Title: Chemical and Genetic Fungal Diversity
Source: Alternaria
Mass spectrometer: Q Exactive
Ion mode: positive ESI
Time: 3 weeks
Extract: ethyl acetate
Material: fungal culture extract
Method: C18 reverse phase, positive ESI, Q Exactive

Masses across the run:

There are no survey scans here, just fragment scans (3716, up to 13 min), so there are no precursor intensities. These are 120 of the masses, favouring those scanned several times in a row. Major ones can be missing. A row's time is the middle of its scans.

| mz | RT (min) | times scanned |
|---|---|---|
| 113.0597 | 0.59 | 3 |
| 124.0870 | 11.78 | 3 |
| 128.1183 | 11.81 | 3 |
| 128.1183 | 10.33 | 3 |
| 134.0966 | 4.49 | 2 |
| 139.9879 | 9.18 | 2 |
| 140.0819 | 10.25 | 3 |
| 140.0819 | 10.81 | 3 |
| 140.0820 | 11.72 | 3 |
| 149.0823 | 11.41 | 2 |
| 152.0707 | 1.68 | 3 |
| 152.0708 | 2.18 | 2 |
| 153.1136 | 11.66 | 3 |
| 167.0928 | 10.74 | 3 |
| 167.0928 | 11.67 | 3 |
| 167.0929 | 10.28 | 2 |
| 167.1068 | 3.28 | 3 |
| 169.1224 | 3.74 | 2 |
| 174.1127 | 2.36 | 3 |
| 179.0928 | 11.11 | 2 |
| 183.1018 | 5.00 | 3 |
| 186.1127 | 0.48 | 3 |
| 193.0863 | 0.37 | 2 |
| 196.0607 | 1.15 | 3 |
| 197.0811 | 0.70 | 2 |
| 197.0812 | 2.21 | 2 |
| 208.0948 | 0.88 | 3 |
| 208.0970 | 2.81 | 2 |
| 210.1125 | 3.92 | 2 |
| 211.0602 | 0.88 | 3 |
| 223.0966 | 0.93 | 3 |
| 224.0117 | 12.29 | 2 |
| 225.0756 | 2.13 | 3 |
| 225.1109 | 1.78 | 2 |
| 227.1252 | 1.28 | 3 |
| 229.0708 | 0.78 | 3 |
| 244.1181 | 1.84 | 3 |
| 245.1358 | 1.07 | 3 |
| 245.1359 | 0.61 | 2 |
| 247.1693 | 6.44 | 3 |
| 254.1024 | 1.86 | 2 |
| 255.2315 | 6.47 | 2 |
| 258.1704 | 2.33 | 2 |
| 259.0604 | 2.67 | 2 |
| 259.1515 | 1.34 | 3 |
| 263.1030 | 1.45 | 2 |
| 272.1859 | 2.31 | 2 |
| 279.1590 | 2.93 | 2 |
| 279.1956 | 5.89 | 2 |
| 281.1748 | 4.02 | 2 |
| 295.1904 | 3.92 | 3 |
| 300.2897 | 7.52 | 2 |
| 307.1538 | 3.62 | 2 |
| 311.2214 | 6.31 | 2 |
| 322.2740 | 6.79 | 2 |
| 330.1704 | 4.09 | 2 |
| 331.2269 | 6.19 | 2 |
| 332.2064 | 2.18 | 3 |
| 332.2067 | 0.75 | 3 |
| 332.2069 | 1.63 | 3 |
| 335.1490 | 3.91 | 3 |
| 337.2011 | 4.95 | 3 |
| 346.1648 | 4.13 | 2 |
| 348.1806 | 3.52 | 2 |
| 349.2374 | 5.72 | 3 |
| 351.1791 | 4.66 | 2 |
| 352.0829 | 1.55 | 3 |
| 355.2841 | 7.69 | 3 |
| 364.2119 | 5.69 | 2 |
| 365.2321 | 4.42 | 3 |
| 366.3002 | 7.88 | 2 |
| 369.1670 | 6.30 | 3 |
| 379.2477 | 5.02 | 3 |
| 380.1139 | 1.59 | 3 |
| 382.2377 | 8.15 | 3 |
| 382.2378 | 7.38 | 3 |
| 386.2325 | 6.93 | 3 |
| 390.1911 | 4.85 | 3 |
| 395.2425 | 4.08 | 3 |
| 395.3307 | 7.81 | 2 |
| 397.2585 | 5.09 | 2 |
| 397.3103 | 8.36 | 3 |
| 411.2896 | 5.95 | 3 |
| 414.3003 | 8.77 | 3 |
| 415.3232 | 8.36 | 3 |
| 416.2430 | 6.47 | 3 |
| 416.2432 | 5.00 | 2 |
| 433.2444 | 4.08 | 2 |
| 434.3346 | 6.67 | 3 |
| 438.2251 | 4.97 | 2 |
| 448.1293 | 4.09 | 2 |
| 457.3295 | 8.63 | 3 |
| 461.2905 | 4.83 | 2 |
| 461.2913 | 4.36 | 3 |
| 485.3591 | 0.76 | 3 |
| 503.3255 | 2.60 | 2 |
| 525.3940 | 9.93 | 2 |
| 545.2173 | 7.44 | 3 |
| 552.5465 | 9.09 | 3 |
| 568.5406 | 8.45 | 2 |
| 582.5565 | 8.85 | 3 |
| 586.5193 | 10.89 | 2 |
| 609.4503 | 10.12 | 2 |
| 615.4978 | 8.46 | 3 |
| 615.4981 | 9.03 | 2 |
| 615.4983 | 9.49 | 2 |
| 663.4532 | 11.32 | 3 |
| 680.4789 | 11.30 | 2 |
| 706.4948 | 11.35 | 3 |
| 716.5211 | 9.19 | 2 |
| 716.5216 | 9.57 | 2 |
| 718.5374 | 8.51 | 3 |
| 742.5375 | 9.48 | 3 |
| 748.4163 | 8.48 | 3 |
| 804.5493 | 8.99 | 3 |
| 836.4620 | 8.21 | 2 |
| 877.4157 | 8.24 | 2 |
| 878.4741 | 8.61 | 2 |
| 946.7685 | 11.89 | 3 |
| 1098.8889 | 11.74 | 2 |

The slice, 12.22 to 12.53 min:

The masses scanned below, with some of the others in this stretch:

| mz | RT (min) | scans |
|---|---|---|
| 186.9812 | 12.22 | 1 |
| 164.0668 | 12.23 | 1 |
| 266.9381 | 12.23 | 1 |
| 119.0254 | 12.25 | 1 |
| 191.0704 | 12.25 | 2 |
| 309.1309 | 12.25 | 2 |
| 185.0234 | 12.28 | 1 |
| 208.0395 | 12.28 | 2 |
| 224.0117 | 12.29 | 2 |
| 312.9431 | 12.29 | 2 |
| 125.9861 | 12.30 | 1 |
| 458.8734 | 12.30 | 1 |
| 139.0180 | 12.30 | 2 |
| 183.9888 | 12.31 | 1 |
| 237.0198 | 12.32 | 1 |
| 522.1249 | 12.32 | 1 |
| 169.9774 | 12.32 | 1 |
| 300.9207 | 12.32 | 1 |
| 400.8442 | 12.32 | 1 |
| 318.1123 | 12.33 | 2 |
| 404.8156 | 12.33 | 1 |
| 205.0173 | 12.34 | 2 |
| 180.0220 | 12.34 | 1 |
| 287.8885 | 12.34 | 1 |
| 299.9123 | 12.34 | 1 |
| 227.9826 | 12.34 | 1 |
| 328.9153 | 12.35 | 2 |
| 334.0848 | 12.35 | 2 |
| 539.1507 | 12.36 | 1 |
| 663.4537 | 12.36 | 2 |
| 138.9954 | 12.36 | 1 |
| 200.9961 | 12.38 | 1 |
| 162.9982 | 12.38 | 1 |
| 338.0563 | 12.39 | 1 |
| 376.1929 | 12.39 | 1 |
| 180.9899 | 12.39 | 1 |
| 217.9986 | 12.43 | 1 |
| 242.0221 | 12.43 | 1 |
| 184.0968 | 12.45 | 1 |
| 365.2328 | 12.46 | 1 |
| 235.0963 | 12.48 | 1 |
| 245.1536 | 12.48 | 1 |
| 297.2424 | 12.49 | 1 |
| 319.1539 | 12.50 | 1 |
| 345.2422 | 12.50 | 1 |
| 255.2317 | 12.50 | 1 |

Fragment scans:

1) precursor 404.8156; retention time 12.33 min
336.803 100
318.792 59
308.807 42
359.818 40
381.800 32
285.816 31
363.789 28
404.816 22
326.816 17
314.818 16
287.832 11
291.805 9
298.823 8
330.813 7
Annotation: Reads as inorganic or metal-containing ion.

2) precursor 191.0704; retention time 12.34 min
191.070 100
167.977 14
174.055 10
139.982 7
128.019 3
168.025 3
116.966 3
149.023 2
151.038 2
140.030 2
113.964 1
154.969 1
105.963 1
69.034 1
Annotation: Tentative composition C11H11O3+. This ion alone may not settle the call.

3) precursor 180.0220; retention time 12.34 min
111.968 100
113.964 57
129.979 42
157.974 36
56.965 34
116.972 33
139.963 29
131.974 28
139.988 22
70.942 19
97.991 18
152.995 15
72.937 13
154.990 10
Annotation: Reads as inorganic or metal-containing ion.

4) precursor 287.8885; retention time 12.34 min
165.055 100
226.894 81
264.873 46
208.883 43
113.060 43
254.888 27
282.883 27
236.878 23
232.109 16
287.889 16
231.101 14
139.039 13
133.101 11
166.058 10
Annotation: Reads as inorganic or metal-containing ion. This scan alone may not settle the call.

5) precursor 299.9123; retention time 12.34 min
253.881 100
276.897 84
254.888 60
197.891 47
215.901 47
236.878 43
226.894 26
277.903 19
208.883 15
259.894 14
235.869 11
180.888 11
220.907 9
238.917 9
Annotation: Reads as inorganic or metal-containing ion.

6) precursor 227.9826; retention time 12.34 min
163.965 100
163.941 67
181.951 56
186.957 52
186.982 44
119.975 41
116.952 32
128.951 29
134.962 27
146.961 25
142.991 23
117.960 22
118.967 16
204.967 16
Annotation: Reads as inorganic or metal-containing ion.

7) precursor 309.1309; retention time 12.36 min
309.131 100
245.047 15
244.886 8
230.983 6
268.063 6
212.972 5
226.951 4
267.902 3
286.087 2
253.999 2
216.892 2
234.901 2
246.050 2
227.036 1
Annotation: Composition C14H22NaO6+; not identified further. This ion alone may not settle the call.

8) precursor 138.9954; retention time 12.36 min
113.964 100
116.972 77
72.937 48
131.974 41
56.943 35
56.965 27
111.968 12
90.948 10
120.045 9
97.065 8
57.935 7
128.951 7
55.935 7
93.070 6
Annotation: Reads as inorganic or metal-containing ion.

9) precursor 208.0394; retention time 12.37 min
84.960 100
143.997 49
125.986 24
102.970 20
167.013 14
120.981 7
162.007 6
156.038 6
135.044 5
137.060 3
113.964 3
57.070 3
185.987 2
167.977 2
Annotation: Likely calcium adduct ion: CaC7H10N3O2+.

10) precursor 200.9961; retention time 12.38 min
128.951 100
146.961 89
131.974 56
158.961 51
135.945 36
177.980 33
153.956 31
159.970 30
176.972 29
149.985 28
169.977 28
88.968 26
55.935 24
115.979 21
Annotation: Reads as inorganic or metal-containing ion.

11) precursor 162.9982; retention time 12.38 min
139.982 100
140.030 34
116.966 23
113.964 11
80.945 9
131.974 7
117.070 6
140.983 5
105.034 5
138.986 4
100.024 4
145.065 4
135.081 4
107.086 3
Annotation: Reads as inorganic or metal-containing ion. This scan alone may not settle the call.

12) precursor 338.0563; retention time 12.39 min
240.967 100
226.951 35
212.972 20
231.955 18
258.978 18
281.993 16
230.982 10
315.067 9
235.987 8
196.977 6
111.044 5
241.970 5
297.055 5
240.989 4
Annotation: Reads as inorganic or metal-containing ion.

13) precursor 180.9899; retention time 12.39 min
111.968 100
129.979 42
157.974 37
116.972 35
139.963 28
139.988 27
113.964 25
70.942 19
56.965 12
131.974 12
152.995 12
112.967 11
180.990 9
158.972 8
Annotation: Reads as inorganic or metal-containing ion.

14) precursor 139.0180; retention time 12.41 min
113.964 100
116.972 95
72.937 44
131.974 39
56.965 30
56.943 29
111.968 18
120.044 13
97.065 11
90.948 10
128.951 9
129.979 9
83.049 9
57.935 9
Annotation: Reads as inorganic or metal-containing ion.

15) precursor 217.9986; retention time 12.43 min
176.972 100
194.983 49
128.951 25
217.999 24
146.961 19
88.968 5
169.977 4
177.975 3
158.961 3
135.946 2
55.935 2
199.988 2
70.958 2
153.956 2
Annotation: Reads as inorganic or metal-containing ion.

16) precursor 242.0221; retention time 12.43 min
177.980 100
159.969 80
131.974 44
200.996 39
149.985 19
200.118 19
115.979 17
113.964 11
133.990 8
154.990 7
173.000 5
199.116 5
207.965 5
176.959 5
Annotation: Reads as inorganic or metal-containing ion.

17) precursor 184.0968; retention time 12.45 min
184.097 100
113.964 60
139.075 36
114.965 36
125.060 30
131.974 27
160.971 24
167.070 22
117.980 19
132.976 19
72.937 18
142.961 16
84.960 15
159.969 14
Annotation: Ion C9H14NO3+, likely [M+H]+ of C9H13NO3; structure open. Some main peaks are unassigned, so the spectrum may be mixed.

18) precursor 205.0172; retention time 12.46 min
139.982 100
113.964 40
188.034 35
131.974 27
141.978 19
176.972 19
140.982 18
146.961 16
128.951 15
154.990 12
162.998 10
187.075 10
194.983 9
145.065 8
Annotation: Reads as inorganic or metal-containing ion.

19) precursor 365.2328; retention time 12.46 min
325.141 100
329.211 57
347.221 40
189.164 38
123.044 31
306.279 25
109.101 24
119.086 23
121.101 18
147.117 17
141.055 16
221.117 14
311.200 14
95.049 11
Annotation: Ion C21H33O5+, likely [M+H]+ of C21H32O5; structure open.
Peak assignments:
  347.221: C21H31O4+ loss of H2O
  329.211: C21H29O3+ loss of 2 H2O
  311.200: C21H27O2+ loss of 3 H2O
  221.117: C13H17O3+
  189.164: C14H21+
  141.055: C7H9O3+
  123.044: C7H7O2+
  119.086: C9H11+
  109.101: C8H13+
  95.049: C6H7O+

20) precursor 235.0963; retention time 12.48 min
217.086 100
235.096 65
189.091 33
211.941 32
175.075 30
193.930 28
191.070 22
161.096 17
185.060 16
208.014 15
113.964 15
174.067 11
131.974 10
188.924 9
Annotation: Ion C13H15O4+, likely [M+H]+ of C13H14O4; structure open.
Peak assignments:
  235.096: C13H15O4+ precursor
  217.086: C13H13O3+ loss of H2O
  191.070: C11H11O3+ loss of C2H4O
  189.091: C12H13O2+ loss of CH2O2
  185.060: C12H9O2+
  175.075: C11H11O2+ loss of C2H4O2
  174.067: C11H10O2+•
  161.096: C11H13O+ loss of C2H2O3

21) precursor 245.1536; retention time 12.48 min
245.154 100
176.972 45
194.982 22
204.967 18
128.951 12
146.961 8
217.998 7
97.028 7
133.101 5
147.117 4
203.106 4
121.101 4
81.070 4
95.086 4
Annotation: Composition C16H21O2+; not identified further. This ion alone may not settle the call.

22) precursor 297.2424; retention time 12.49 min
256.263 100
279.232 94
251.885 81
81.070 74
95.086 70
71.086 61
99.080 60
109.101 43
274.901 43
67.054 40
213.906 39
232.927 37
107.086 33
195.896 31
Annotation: Composition C18H33O3+; not identified further.
Peak assignments:
  279.232: C18H31O2+ loss of H2O
  109.101: C8H13+
  107.086: C8H11+
  99.080: C6H11O+
  95.086: C7H11+
  81.070: C6H9+
  71.086: C5H11+
  67.054: C5H7+

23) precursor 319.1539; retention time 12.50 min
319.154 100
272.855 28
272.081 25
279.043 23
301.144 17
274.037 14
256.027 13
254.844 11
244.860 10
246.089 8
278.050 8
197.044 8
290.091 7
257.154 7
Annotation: Tentative composition C18H23O5+. This spectrum alone may not be enough to confirm it. Some main peaks are unassigned, so the spectrum may be mixed.

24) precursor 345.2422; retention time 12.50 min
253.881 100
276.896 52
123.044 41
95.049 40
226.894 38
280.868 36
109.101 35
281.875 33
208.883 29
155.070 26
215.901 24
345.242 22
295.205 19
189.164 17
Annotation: Composition C22H33O3+; not identified further. Some main peaks are unassigned, so the spectrum may be mixed.

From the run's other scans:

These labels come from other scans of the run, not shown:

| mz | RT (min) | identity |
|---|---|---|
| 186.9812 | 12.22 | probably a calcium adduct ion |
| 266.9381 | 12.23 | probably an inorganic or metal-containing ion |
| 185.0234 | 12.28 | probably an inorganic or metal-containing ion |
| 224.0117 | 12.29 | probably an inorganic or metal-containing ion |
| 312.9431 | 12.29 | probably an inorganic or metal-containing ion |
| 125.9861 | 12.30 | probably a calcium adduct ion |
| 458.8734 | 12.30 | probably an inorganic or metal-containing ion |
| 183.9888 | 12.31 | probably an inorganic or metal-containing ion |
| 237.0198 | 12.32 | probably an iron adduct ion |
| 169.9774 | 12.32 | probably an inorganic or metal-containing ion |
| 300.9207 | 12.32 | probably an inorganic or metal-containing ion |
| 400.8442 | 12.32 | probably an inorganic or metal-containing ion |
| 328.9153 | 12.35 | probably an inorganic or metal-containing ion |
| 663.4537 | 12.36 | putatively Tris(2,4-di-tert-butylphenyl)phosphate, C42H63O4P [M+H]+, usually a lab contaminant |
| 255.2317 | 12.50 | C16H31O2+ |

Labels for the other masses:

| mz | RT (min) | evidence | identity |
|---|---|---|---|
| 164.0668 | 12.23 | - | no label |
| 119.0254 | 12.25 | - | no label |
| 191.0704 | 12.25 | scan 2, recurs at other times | tentatively C11H11O3+ (perhaps background, or a peak's tail) |
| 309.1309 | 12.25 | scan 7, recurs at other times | probably C14H22NaO6+ (perhaps background, or a peak's tail) |
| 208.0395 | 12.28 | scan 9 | probably a calcium adduct ion |
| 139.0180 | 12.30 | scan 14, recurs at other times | probably an inorganic or metal-containing ion (perhaps background, or a peak's tail) |
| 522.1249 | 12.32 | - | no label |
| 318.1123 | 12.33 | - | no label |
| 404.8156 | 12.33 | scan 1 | probably an inorganic or metal-containing ion |
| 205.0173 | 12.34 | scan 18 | probably an inorganic or metal-containing ion |
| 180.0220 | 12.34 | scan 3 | probably an inorganic or metal-containing ion |
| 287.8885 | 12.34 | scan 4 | probably an inorganic or metal-containing ion |
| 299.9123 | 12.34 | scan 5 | probably an inorganic or metal-containing ion |
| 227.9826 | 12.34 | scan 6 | probably an inorganic or metal-containing ion |
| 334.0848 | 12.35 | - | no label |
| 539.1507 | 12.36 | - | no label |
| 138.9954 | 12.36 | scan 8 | probably an inorganic or metal-containing ion |
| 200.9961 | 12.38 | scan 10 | probably an inorganic or metal-containing ion |
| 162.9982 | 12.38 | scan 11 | probably an inorganic or metal-containing ion |
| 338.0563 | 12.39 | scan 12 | probably an inorganic or metal-containing ion |
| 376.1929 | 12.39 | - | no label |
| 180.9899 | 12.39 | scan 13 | probably an inorganic or metal-containing ion |
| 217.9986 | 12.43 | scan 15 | probably an inorganic or metal-containing ion |
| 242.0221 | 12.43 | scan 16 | probably an inorganic or metal-containing ion |
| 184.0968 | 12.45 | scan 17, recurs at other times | probably C9H13NO3 [M+H]+ (the spectrum may be mixed) (perhaps background, or a peak's tail) |
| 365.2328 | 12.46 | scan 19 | probably C21H32O5 [M+H]+ |
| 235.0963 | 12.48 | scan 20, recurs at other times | probably C13H14O4 [M+H]+ (perhaps background, or a peak's tail) |
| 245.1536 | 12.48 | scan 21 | probably C16H21O2+ |
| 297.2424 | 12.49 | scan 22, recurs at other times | C18H33O3+ (perhaps background, or a peak's tail) |
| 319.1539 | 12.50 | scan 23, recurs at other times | tentatively C18H23O5+ (the spectrum may be mixed) (perhaps background, or a peak's tail) |
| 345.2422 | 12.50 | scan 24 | probably C22H33O3+ (the spectrum may be mixed) |